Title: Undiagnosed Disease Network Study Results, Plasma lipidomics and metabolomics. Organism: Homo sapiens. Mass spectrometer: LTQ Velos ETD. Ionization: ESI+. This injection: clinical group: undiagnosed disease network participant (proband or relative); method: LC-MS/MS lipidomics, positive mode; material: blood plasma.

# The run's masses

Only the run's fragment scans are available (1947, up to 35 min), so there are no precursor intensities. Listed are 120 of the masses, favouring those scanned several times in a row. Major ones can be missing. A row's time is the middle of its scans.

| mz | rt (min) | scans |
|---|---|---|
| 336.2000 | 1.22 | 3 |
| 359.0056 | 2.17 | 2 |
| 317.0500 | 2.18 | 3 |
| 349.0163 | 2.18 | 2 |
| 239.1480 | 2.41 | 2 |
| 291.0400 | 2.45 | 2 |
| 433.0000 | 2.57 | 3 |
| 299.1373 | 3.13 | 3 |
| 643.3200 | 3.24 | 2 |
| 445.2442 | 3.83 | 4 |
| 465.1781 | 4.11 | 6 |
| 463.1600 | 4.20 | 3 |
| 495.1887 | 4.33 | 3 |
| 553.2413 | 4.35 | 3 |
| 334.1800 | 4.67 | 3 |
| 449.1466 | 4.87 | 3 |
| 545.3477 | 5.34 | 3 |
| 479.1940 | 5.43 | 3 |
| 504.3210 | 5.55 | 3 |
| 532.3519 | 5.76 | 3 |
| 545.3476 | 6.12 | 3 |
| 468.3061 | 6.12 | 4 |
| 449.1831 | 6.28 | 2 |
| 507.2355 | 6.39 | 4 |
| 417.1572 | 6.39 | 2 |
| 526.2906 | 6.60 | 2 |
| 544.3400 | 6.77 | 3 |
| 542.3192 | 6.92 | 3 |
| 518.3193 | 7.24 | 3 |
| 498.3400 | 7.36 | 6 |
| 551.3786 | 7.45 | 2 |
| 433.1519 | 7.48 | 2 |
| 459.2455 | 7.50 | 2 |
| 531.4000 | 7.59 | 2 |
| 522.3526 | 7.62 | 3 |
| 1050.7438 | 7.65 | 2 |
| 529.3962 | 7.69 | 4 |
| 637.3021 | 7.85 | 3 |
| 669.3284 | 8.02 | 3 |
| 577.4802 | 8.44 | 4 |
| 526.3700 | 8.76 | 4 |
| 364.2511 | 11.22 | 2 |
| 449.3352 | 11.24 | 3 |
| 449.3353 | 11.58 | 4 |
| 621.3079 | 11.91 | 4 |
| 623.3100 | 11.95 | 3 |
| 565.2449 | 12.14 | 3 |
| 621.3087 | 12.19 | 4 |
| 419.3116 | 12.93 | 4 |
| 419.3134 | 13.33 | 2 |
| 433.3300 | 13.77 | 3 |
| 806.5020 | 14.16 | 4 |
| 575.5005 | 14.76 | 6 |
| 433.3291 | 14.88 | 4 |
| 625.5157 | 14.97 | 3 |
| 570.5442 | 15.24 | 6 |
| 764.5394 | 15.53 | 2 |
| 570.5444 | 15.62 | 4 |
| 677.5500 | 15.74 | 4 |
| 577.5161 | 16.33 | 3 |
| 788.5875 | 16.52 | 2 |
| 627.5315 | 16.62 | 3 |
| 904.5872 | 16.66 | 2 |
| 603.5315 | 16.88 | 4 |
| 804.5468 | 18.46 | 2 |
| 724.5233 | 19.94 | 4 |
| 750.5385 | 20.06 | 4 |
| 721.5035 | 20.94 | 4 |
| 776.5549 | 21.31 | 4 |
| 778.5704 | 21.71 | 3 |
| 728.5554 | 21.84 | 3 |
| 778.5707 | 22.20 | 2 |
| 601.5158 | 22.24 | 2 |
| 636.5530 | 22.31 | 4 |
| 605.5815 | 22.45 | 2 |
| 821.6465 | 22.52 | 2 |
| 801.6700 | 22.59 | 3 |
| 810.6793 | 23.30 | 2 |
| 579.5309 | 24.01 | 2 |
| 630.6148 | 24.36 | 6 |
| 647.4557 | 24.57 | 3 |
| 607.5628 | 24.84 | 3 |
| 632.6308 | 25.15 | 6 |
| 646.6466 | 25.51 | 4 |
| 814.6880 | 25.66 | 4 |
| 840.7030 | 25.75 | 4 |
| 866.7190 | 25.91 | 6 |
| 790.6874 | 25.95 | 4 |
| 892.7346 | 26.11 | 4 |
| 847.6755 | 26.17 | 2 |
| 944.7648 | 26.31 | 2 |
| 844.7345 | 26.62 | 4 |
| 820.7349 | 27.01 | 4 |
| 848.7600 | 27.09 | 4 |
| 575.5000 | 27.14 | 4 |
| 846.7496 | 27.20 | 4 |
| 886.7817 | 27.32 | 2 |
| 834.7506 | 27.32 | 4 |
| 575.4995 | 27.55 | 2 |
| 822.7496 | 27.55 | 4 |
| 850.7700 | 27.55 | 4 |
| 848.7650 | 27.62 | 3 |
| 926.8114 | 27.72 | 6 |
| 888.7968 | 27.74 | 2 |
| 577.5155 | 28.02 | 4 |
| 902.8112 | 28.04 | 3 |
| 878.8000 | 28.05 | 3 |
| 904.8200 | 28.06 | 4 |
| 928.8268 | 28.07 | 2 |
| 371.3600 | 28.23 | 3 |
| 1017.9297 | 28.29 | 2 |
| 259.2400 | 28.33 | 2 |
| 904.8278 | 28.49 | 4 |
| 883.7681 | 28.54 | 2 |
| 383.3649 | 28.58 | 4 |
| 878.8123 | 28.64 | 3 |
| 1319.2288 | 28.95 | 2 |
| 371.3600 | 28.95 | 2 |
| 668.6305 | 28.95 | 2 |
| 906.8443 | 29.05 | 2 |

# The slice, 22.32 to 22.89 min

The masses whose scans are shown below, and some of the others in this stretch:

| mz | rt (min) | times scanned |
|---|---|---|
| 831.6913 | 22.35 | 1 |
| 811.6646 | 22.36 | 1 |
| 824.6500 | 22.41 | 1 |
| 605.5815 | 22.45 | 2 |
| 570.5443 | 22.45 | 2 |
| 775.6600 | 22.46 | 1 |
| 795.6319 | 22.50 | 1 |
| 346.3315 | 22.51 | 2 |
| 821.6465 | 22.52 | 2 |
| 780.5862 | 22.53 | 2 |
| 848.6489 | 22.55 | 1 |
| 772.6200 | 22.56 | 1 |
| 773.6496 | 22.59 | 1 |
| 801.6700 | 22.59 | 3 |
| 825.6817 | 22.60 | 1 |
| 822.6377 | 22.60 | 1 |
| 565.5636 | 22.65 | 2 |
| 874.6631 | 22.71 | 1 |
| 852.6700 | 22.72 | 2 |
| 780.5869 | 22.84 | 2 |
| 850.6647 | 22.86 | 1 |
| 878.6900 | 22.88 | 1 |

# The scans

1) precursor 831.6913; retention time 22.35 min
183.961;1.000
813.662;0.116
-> Ion formula probably C47H96N2O7P+. A better scan would help confirm this. Much of the strong signal is not assigned to this ion.

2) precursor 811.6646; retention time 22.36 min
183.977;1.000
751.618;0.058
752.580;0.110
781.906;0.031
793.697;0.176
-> Ion formula probably C47H92N2O6P+. A better scan would help confirm this.

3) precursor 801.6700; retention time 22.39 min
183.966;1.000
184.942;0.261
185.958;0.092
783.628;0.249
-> Ion formula probably C46H92N2O6P+. The selected precursor is its M+2 isotope peak.

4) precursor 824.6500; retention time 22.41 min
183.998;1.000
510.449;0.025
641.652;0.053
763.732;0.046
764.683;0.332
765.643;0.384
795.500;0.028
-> Ion formula probably C48H91NO7P+. A better scan would help confirm this. Much of the strong signal is not assigned to this ion.

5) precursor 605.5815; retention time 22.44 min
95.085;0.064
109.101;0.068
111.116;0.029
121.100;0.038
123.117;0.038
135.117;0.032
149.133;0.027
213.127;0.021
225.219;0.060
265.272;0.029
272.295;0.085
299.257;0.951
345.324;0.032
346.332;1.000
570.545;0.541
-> Losses from the precursor: H2O + NH3 to 570.545. Small ions: 109.101 C8H13+, 95.085 C7H11+.

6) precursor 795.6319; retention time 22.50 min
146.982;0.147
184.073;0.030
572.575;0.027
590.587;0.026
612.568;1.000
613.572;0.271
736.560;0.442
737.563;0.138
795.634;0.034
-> Losses from the precursor: C3H9N to 736.560. C44H89N2NaO6P+; most likely C44H89N2O6P as [M+Na]+. No structure assigned. Likely class: Sphingolipids.

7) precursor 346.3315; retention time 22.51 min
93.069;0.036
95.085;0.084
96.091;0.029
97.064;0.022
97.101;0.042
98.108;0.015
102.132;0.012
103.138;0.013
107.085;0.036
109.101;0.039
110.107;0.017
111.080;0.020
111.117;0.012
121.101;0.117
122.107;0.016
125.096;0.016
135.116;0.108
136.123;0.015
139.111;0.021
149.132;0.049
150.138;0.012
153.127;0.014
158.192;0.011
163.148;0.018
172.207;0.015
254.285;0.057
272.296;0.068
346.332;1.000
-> Small ions: 135.116 C10H15+, 121.101 C9H13+, 109.101 C8H13+, 97.101 C7H13+, 95.085 C7H11+.

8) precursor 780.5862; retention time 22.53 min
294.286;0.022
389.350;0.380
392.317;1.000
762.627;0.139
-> Ion formula probably C45H83NO7P+.

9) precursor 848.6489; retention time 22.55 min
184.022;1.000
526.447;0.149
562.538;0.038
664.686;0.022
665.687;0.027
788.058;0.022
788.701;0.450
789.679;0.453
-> Ion formula probably C50H91NO7P+. A better scan would help confirm this. Much of the strong signal is not assigned to this ion.

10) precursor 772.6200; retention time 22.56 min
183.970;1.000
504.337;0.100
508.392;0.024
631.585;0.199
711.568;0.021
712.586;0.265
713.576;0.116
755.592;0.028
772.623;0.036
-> Ion formula probably C44H87NO7P+. A better scan would help confirm this. Much of the strong signal is not assigned to this ion.

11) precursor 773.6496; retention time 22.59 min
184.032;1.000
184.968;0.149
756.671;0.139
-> Ion formula probably C44H90N2O6P+.

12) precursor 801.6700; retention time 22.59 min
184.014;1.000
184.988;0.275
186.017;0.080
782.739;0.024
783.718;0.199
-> Ion formula probably C46H92N2O6P+. The selected precursor is its M+2 isotope peak.

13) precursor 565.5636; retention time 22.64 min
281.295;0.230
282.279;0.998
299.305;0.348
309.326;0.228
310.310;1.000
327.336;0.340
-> Likely N-[2-(hexadecanoylamino)ethyl]octadecanamide, CCCCCCCCCCCCCCCCCC(=O)NCCNC(=O)CCCCCCCCCCCCCCC or a close isomer (C36H72N2O2, [M+H]+).

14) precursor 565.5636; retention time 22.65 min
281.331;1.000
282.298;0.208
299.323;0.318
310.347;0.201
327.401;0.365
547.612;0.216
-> Ion formula C36H73N2O2+; adduct and structure open. A better scan would help confirm this. Much of the strong signal is not assigned to this ion.

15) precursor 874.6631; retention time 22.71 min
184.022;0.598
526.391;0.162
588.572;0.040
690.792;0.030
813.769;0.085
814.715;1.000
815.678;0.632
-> Ion formula C52H93NO7P+; adduct and structure open. A better scan would help confirm this.

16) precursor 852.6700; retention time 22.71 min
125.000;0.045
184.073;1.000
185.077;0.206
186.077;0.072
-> Tentatively the lipid PC O-42:5 (C50H92NO7P, [M+H]+). The selected precursor is its M+2 isotope peak.

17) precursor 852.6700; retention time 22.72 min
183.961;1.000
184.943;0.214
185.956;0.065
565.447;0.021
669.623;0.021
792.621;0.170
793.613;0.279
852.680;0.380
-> Ion formula probably C50H93NO7P+. The selected precursor is its M+2 isotope peak.

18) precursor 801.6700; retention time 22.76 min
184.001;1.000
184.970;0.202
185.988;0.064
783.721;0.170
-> Tentatively the lipid SM 41:2;O2 (C46H91N2O6P, [M+H]+). The selected precursor is its M+2 isotope peak.

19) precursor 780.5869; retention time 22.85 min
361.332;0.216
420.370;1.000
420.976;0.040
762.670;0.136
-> Ion formula probably C45H83NO7P+. A better scan would help confirm this.

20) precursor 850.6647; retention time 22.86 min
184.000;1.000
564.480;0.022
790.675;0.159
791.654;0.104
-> Tentatively the lipid PC O-42:5 (C50H92NO7P, [M+H]+). A better scan would help confirm this.

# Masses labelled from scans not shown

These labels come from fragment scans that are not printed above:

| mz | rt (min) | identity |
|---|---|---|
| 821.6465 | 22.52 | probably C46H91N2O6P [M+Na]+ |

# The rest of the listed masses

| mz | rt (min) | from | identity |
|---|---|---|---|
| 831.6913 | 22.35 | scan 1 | tentatively C47H96N2O7P+ (the spectrum may be mixed) |
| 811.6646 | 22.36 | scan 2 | tentatively C47H92N2O6P+ |
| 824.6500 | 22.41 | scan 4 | tentatively C48H91NO7P+ (the spectrum may be mixed) |
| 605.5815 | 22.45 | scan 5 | unknown |
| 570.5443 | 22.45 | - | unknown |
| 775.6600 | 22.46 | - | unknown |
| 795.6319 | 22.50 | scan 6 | probably C44H89N2O6P [M+Na]+ |
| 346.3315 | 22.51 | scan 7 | unknown |
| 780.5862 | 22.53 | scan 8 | tentatively C45H83NO7P+ |
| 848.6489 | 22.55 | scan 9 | tentatively C50H91NO7P+ (the spectrum may be mixed) |
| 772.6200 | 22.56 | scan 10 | tentatively C44H87NO7P+ (the spectrum may be mixed) |
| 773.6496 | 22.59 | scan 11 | tentatively C44H90N2O6P+ |
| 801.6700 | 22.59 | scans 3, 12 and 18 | perhaps an isotope peak of C46H92N2O6P+ |
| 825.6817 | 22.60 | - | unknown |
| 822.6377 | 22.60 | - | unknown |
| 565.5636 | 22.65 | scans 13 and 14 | likely N-[2-(hexadecanoylamino)ethyl]octadecanamide or an isomer, C36H72N2O2 [M+H]+, usually a lab contaminant |
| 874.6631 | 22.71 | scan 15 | probably C52H93NO7P+ |
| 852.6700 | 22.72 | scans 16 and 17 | perhaps an isotope peak of C50H93NO7P+ |
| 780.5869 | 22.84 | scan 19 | tentatively C45H83NO7P+ |
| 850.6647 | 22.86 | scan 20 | tentatively PC O-42:5, C50H92NO7P [M+H]+ |
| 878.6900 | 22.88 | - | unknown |